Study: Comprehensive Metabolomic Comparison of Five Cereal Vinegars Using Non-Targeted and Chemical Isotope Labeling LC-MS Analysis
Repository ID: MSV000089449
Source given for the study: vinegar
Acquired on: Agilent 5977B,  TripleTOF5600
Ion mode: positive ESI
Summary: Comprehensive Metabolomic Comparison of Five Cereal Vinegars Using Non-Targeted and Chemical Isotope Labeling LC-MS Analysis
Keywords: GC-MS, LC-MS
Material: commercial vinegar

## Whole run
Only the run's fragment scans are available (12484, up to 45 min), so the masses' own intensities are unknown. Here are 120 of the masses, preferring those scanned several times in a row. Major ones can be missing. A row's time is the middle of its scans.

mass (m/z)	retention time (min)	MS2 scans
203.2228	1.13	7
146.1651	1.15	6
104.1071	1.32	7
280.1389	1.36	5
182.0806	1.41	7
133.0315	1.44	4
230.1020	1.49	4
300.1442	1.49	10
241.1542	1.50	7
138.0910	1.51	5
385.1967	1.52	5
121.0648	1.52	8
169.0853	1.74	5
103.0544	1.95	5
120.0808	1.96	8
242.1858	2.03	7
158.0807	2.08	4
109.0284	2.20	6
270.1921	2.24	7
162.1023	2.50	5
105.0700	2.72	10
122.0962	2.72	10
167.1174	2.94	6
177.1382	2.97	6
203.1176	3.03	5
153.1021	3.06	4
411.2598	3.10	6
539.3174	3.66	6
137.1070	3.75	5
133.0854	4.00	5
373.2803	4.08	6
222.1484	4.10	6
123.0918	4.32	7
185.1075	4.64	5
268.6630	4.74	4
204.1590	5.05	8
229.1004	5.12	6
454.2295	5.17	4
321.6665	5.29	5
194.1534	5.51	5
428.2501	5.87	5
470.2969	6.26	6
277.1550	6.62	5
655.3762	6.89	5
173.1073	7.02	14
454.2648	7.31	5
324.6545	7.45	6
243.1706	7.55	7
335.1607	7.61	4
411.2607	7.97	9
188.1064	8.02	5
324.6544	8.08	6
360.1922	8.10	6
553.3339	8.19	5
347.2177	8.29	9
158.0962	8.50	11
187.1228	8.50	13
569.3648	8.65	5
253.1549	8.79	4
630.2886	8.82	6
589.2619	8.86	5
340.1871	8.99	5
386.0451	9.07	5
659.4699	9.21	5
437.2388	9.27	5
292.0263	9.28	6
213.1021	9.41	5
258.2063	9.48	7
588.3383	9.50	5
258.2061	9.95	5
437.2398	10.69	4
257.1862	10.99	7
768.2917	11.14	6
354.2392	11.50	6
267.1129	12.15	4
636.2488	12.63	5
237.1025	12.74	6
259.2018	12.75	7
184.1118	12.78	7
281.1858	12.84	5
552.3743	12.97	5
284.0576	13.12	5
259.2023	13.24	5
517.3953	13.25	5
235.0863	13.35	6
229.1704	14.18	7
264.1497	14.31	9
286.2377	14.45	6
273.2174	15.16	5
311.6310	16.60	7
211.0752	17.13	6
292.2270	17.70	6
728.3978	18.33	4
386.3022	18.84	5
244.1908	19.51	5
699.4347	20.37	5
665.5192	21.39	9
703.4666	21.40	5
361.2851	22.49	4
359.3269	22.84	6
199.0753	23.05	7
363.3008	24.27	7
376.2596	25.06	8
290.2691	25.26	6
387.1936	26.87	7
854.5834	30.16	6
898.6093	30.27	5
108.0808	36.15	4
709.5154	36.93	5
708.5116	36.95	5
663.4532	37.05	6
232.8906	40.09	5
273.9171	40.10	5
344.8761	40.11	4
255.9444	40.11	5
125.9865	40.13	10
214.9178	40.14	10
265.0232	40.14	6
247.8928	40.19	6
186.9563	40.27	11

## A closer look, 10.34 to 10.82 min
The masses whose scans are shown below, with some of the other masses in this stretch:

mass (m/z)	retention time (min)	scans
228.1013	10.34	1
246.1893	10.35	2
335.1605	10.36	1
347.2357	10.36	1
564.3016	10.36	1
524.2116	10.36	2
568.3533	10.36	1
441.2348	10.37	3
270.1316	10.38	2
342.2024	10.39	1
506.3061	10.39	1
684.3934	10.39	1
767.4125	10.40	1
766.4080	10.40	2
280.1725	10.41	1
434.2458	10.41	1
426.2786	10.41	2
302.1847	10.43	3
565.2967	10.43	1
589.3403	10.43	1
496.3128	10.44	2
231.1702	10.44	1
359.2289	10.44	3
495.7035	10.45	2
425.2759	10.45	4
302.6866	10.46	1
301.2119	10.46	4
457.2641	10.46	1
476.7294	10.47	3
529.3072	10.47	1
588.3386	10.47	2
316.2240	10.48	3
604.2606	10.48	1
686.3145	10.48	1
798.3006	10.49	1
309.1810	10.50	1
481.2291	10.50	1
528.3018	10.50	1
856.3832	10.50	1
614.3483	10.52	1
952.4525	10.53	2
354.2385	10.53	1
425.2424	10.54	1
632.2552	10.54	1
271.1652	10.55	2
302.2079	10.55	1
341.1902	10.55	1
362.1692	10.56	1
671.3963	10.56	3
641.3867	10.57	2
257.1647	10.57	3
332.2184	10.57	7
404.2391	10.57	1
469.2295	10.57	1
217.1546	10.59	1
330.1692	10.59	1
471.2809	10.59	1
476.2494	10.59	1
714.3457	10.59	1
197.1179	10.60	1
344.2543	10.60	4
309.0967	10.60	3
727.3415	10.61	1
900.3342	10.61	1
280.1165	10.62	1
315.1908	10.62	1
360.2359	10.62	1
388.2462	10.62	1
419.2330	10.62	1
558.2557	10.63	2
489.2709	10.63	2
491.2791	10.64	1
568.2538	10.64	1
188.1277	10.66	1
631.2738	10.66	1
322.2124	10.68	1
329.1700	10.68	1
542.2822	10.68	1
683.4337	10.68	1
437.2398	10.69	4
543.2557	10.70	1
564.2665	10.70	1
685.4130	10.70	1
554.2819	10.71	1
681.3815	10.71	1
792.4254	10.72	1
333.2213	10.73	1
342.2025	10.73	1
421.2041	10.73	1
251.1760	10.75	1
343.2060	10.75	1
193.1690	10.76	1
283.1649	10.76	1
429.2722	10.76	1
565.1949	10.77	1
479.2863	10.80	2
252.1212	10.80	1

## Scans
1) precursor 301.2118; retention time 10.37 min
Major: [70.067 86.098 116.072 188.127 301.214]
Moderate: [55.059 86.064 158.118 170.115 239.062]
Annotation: Ion formula probably C15H29N2O4+. A better scan would help confirm this.

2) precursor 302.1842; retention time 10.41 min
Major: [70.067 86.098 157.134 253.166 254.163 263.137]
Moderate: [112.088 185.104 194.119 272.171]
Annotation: Fragments with one fitting formula: 157.134 C8H17N2O+.

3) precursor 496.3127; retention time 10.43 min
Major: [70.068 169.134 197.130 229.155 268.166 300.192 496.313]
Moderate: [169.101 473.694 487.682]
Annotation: Likely formula C24H41N5O6 ([M+H]+, ion C24H42N5O6+). Estimated probability 0.98.
Annotated peaks:
496.313: precursor
300.192: C14H26N3O4+
268.166: C13H22N3O3+
229.155: C11H21N2O3+
197.130: C10H17N2O2+
169.134: C9H17N2O+
169.101: C13H13+

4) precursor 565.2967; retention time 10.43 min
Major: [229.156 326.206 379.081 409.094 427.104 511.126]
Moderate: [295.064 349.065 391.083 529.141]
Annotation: Ion formula probably C26H41N6O8+. This spectrum alone may not be enough to confirm it.

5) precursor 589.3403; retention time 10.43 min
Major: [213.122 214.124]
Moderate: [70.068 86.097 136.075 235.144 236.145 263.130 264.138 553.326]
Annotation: Likely formula C30H45N5O7 ([M+H]+, ion C30H46N5O7+). What was isolated is the M+1 isotope of that ion. Estimated probability 0.88.

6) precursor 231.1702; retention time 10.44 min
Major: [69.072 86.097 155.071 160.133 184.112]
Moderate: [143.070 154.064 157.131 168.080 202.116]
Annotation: Likely formula C11H22N2O3 ([M+H]+, ion C11H23N2O3+). Estimated probability 0.80.
Annotated peaks:
160.133: C8H18NO2+ (C3H5NO lost)
143.070: C7H11O3+ (C4H12N2 lost)
86.097: C5H12N+

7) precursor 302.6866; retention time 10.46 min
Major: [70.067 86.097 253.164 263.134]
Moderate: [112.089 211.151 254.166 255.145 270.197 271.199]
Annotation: Fragments with one fitting formula: 86.097 C5H12N+. Often a marker: 86.097 (leucine or isoleucine immonium); isomers are possible.

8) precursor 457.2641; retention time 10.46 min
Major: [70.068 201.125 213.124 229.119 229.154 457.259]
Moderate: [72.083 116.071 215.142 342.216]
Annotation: Ion formula probably C21H37N4O7+. This spectrum alone may not be enough to confirm it. Estimated probability 0.55.
Annotated peaks:
342.216: C20H28N3O2+
229.154: C11H21N2O3+
229.119: C10H17N2O4+
213.124: C10H17N2O3+
201.125: C12H15N3+•
116.071: C5H10NO2+

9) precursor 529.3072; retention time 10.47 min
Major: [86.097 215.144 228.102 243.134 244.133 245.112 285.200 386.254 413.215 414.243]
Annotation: Likely formula C24H41N5O8 ([M+H]+, ion C24H42N5O8+). What was isolated is the M+1 isotope of that ion. Estimated probability 0.81.

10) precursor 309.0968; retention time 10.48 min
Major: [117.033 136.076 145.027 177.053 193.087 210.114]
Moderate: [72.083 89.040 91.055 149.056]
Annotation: Precursor loses C5H8O4 to 177.053. Fragments with one fitting formula: 136.076 C8H10NO+, 91.055 C7H7+, 89.040 C7H5+. Often a marker: 136.076 (tyrosine immonium); isomers are possible.

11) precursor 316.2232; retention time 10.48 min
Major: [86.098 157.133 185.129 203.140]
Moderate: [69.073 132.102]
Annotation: Likely formula C15H29N3O4 ([M+H]+, ion C15H30N3O4+).

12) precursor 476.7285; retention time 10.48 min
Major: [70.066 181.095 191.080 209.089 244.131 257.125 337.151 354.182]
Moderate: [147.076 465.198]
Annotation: Fragments with one fitting formula: 147.076 C5H11N2O3+, 70.066 C4H8N+. Often a marker: 70.066 (proline immonium); isomers are possible.

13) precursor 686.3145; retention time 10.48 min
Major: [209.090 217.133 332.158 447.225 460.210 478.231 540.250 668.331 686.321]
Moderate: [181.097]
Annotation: No confident match or formula.

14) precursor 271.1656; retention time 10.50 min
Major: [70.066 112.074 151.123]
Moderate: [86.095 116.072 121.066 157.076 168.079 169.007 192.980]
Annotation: Ion formula C13H23N2O4+; adduct and structure open. A better scan would help confirm this.

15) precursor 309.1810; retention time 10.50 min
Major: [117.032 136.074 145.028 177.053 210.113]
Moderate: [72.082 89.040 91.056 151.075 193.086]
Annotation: Likely formula C16H24N2O4 ([M+H]+, ion C16H25N2O4+). Estimated probability 0.92.
Annotated peaks:
210.113: C11H16NO3+ (C5H9NO lost)
193.086: C11H13O3+
177.053: C10H9O3+
151.075: C9H11O2+
145.028: C9H5O2+
117.032: C8H5O+

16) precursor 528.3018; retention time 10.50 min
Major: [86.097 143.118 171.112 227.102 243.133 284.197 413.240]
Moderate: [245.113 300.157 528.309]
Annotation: Likely formula C24H41N5O8 ([M+H]+, ion C24H42N5O8+). Estimated probability 0.98.
Annotated peaks:
528.309: precursor
413.240: C19H33N4O6+
284.197: C14H26N3O3+
245.113: C10H17N2O5+
227.102: C10H15N2O4+
143.118: C7H15N2O+
86.097: C5H12N+

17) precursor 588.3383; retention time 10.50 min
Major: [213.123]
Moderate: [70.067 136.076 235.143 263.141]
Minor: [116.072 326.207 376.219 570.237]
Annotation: Likely formula C30H45N5O7 ([M+H]+, ion C30H46N5O7+). Estimated probability 0.99. Likely class: Polypeptides.
Annotated peaks:
326.207: C16H28N3O4+
213.123: C10H17N2O3+
136.076: C8H10NO+
116.072: C5H10NO2+
Structure candidates for C30H45N5O7 [M+H]+, most likely first:
CCC(C)C(NC(=O)C(NC(=O)C(N)Cc1ccc(O)cc1)C(C)C)C(=O)N1CCCC1C(=O)N1CCCC1C(=O)O (in silico): 14%
CC(C)CC(NC(=O)C(NC(=O)C(N)Cc1ccc(O)cc1)C(C)C)C(=O)N1CCCC1C(=O)N1CCCC1C(=O)O (in silico): 7%
other: 79%

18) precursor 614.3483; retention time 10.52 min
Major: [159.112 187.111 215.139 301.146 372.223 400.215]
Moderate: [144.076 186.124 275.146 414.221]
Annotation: Fragments with one fitting formula: 144.076 C5H10N3O2+.

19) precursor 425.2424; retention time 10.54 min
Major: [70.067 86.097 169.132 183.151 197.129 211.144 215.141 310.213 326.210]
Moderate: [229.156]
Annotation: Ion formula probably C20H33N4O6+. Estimated probability 0.72.
Annotated peaks:
310.213: C16H28N3O3+
229.156: C11H21N2O3+
215.141: C13H17N3+•
211.144: C11H19N2O2+
197.129: C10H17N2O2+
86.097: C5H12N+

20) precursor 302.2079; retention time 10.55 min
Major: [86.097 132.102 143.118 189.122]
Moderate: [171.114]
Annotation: Likely formula C14H27N3O4 ([M+H]+, ion C14H28N3O4+). Estimated probability 0.98.
Annotated peaks:
189.122: C8H17N2O3+
171.114: C8H15N2O2+
143.118: C7H15N2O+
132.102: C6H14NO2+
86.097: C5H12N+
Structure candidates for C14H27N3O4 [M+H]+, most likely first:
CC(C)CC(N)C(=O)NCC(=O)NC(CC(C)C)C(=O)O: 13%
Leu-Gly-Ile, CCC(C)C(NC(=O)CNC(=O)C(N)CC(C)C)C(=O)O: 8%
Ile-Gly-Leu, CCC(C)C(N)C(=O)NCC(=O)NC(CC(C)C)C(=O)O: 7%
Ile-Gly-Ile, CCC(C)C(N)C(=O)NCC(=O)NC(C(=O)O)C(C)CC: 5%
other: 67%

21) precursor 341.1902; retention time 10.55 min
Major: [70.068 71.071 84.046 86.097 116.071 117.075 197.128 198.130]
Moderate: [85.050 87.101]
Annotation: Ion formula probably C16H26N3O5+. What was isolated is the M+1 isotope of that ion.

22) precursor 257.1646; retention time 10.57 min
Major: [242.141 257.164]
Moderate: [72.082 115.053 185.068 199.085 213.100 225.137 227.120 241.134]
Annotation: Likely formula C16H20N2O ([M+H]+, ion C16H21N2O+). Estimated probability 0.94.
Annotated peaks:
257.164: precursor
242.141: C15H18N2O+•
241.134: C15H17N2O+ (CH4 lost)
225.137: C15H17N2+ (CH4O lost)
115.053: C9H7+
72.082: C4H10N+

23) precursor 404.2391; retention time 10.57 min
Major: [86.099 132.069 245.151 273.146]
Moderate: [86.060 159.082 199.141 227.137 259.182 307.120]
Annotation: Fragments with one fitting formula: 86.060 C4H8NO+.

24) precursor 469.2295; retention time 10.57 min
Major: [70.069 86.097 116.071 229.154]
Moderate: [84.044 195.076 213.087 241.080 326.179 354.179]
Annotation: Likely formula C21H32N4O8 ([M+H]+, ion C21H33N4O8+). Estimated probability 0.73.
Annotated peaks:
229.154: C11H21N2O3+
213.087: C9H13N2O4+
195.076: C9H11N2O3+
116.071: C5H10NO2+
86.097: C5H12N+
84.044: C4H6NO+
Structure candidates for C21H34N4O9 [M+H-H2O]+, most likely first:
CCC(C)C(NC(=O)C(CCC(=O)O)NC(=O)C(N)CCC(=O)O)C(=O)N1CCCC1C(=O)O (in silico): 14%
other: 86%

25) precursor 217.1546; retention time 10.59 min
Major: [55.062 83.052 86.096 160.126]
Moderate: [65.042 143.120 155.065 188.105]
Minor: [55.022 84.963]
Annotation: Ion formula probably C10H21N2O3+. Much of the strong signal is not assigned to this ion.

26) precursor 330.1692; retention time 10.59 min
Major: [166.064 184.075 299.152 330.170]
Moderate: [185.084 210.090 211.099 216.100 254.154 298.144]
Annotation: Ranked ion formulas (unconfirmed): C19H24NO4+, score 0.87. Under C19H24NO4+: peaks explained: 298.144 C18H20NO3+, 254.154 C17H20NO+, 210.090 C14H12NO+, 184.075 C12H10NO+. Precursor loses CH4O to 298.144.

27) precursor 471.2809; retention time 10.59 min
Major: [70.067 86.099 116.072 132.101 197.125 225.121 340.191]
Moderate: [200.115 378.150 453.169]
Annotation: Ion formula probably C22H39N4O7+. Estimated probability 0.59.
Annotated peaks:
340.191: C21H26NO3+
197.125: C5H17N4O4+
132.101: C6H14NO2+
116.072: C5H10NO2+

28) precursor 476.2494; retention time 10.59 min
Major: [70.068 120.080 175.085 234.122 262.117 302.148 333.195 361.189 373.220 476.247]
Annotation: Ion formula probably C23H34N5O6+. Estimated probability 0.71.
Annotated peaks:
476.247: precursor
373.220: C17H31N3O6+•
333.195: C22H25N2O+
302.148: C16H20N3O3+
262.117: C13H16N3O3+
234.122: C12H16N3O2+
120.080: C8H10N+
Structure candidates for C23H33N5O6 [M+H]+, most likely first:
CC(C)C(NC(=O)C(Cc1ccccc1)NC(=O)C(N)CC(N)=O)C(=O)N1CCCC1C(=O)O (in silico): 8%
CC(C)C(NC(=O)C(CC(N)=O)NC(=O)C(N)Cc1ccccc1)C(=O)N1CCCC1C(=O)O (in silico): 3%
other: 89%

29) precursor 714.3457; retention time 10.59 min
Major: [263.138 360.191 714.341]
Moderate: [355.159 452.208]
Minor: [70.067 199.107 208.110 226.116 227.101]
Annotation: Likely formula C34H47N7O10 ([M+H]+, ion C34H48N7O10+). Estimated probability 0.94.
Annotated peaks:
714.341: precursor
263.138: C14H19N2O3+
226.116: C5H16N5O5+
199.107: C9H15N2O3+

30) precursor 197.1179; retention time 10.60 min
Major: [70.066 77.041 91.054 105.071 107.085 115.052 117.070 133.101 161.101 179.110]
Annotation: Precursor loses CH2O2 + H2O to 133.101. Fragments with one fitting formula: 133.101 C10H13+, 105.071 C8H9+, 91.054 C7H7+. Often a marker: 91.054 (benzyl or tropylium); isomers are possible.

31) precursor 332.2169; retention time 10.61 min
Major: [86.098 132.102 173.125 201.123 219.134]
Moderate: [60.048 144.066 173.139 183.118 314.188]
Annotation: Ion formula probably C15H30N3O5+. A better scan would help confirm this.

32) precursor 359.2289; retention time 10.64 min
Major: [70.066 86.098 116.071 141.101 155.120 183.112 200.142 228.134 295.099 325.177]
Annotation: Tentatively Leu-Asn-Ile, CCC(C)C(NC(=O)C(CC(N)=O)NC(=O)C(N)CC(C)C)C(=O)O or a related isomer (C16H30N4O5, [M+H]+). A better scan would help confirm this. Estimated probability 0.51.
Annotated peaks:
228.134: C10H18N3O3+
183.112: C9H15N2O2+
141.101: C7H13N2O+
116.071: C5H10NO2+
70.066: C4H8N+
Structure candidates for C16H30N4O5 [M+H]+, most likely first:
Leu-Asn-Ile, CCC(C)C(NC(=O)C(CC(N)=O)NC(=O)C(N)CC(C)C)C(=O)O: 16%
Ile-Asn-Ile, CCC(C)C(N)C(=O)NC(CC(N)=O)C(=O)NC(C(=O)O)C(C)CC: 11%
Ile-Asn-Leu, CCC(C)C(N)C(=O)NC(CC(N)=O)C(=O)NC(CC(C)C)C(=O)O: 6%
Leu-Asn-Leu, CC(C)CC(N)C(=O)NC(CC(N)=O)C(=O)NC(CC(C)C)C(=O)O: 5%
other: 62%

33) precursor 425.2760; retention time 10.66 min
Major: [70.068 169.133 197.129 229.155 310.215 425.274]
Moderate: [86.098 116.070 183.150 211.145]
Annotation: Likely formula C21H36N4O5 ([M+H]+, ion C21H37N4O5+). Estimated probability 0.99. Likely class: Polypeptides.
Annotated peaks:
425.274: precursor
229.155: C11H21N2O3+
211.145: C11H19N2O2+
197.129: C10H17N2O2+
183.150: C10H19N2O+
169.133: C9H17N2O+
116.070: C5H10NO2+

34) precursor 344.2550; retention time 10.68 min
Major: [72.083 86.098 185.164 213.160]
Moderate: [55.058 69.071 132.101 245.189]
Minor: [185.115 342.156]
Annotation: Ion formula probably C17H34N3O4+. A better scan would help confirm this.

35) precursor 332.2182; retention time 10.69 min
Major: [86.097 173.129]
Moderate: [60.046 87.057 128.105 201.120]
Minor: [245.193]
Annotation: Likely formula C15H29N3O5 ([M+H]+, ion C15H30N3O5+). A better scan would help confirm this. Estimated probability 0.92.
Annotated peaks:
173.129: C8H17N2O2+
86.097: C5H12N+
Structure candidates for C15H29N3O5 [M+H]+, most likely first:
Ile-Ser-Ile, CCC(C)C(N)C(=O)NC(CO)C(=O)NC(C(=O)O)C(C)CC: 10%
Leu-Ser-Leu, CC(C)CC(N)C(=O)NC(CO)C(=O)NC(CC(C)C)C(=O)O: 5%
Ile-Ser-Leu, CCC(C)C(N)C(=O)NC(CO)C(=O)NC(CC(C)C)C(=O)O: 4%
Leu-Ser-Ile, CCC(C)C(NC(=O)C(CO)NC(=O)C(N)CC(C)C)C(=O)O: 4%
other: 77%

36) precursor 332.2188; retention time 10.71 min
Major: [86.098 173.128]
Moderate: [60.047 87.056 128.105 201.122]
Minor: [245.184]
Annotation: Likely formula C15H29N3O5 ([M+H]+, ion C15H30N3O5+). A better scan would help confirm this. Estimated probability 0.90.
Annotated peaks:
173.128: C8H17N2O2+
87.056: C3H7N2O+
Structure candidates for C15H29N3O5 [M+H]+, most likely first:
Ile-Ser-Ile, CCC(C)C(N)C(=O)NC(CO)C(=O)NC(C(=O)O)C(C)CC: 9%
Leu-Ser-Leu, CC(C)CC(N)C(=O)NC(CO)C(=O)NC(CC(C)C)C(=O)O: 5%
Ile-Ser-Leu, CCC(C)C(N)C(=O)NC(CO)C(=O)NC(CC(C)C)C(=O)O: 4%
Leu-Ser-Ile, CCC(C)C(NC(=O)C(CO)NC(=O)C(N)CC(C)C)C(=O)O: 3%
other: 79%

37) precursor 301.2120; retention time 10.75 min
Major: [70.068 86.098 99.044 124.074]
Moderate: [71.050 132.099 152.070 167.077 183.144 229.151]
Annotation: Ion formula C15H29N2O4+; adduct and structure open. A better scan would help confirm this.

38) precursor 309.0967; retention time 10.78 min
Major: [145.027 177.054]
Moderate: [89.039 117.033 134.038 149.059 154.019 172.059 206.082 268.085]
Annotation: Likely formula C15H16O7 ([M+H]+, ion C15H17O7+). Estimated probability 0.86.
Annotated peaks:
177.054: C10H9O3+
149.059: C9H9O2+
145.027: C9H5O2+
117.033: C8H5O+
89.039: C7H5+

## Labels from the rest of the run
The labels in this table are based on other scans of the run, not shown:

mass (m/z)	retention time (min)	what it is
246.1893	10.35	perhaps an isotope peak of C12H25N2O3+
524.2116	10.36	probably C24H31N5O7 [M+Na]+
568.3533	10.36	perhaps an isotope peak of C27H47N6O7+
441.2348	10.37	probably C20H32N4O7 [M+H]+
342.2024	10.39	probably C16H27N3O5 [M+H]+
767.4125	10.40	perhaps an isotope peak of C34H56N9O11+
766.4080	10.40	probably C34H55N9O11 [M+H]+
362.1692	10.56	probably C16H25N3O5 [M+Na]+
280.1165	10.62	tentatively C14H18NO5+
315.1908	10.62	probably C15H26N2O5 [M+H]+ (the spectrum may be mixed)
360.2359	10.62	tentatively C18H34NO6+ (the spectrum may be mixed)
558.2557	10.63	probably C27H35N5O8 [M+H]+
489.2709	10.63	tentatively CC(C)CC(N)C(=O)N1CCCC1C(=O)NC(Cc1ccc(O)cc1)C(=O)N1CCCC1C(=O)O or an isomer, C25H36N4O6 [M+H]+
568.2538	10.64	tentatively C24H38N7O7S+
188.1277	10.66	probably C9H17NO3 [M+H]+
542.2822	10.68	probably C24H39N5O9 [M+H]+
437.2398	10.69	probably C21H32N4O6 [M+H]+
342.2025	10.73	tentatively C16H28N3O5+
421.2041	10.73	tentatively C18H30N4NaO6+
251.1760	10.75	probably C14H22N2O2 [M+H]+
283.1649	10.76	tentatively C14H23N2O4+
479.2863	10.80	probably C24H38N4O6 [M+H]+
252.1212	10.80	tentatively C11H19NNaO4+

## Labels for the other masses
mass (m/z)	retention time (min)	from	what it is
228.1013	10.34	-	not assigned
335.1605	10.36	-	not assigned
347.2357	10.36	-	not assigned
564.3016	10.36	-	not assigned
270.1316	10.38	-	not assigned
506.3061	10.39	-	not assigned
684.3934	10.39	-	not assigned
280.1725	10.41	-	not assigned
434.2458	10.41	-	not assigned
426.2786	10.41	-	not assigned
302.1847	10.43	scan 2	not assigned
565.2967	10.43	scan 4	tentatively C26H41N6O8+
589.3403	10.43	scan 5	perhaps an isotope peak of C30H46N5O7+
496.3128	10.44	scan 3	probably C24H41N5O6 [M+H]+
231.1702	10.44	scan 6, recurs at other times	probably C11H22N2O3 [M+H]+ (perhaps background, or a peak's tail)
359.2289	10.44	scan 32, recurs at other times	tentatively Leu-Asn-Ile or an isomer, C16H30N4O5 [M+H]+ (perhaps background, or a peak's tail)
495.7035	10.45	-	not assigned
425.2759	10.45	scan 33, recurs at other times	probably C21H36N4O5 [M+H]+ (perhaps background, or a peak's tail)
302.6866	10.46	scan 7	not assigned
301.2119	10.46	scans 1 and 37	tentatively C15H29N2O4+
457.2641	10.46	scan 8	tentatively C21H37N4O7+
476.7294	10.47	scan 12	not assigned
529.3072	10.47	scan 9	perhaps an isotope peak of C24H42N5O8+
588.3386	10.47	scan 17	probably C30H45N5O7 [M+H]+
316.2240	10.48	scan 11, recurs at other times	probably C15H29N3O4 [M+H]+ (perhaps background, or a peak's tail)
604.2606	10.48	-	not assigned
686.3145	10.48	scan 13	not assigned
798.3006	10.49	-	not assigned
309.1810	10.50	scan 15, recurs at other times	probably C16H24N2O4 [M+H]+ (perhaps background, or a peak's tail)
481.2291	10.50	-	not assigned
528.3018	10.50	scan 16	probably C24H41N5O8 [M+H]+
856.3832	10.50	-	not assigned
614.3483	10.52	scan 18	not assigned
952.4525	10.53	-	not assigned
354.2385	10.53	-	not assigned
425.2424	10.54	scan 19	tentatively C20H33N4O6+
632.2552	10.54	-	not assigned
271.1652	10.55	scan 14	probably C13H23N2O4+
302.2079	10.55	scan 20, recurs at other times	probably C14H27N3O4 [M+H]+ (perhaps background, or a peak's tail)
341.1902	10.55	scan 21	perhaps an isotope peak of C16H26N3O5+
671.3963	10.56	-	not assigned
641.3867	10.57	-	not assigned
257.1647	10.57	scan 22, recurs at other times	probably C16H20N2O [M+H]+ (perhaps background, or a peak's tail)
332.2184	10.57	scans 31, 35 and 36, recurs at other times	probably C15H29N3O5 [M+H]+ (perhaps background, or a peak's tail)
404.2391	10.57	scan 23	not assigned
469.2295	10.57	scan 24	probably C21H32N4O8 [M+H]+
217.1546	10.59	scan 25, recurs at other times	tentatively C10H21N2O3+ (the spectrum may be mixed) (perhaps background, or a peak's tail)
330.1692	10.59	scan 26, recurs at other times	not assigned (perhaps background, or a peak's tail)
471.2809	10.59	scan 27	tentatively C22H39N4O7+
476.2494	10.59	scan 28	tentatively C23H34N5O6+
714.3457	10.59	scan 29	probably C34H47N7O10 [M+H]+
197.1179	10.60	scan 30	not assigned
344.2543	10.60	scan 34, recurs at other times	tentatively C17H34N3O4+ (perhaps background, or a peak's tail)
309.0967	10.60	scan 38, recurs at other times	probably C15H16O7 [M+H]+ (perhaps background, or a peak's tail)
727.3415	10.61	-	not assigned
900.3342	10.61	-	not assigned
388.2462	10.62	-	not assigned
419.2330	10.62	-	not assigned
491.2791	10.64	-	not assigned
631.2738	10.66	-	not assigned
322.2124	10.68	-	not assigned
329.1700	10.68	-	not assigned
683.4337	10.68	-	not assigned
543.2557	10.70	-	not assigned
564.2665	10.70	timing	probably [M+Na]+ of the molecule that gives 542.2822 (C24H39N5O9)
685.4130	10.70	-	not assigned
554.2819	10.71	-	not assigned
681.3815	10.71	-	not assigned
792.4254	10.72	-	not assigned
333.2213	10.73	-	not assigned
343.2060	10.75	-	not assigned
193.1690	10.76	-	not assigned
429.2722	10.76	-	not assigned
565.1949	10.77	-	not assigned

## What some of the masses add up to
- At 10.68 min, 2 masses probably come from one molecule, C24H39N5O9: 542.2822 [M+H]+ and 564.2665 [M+Na]+.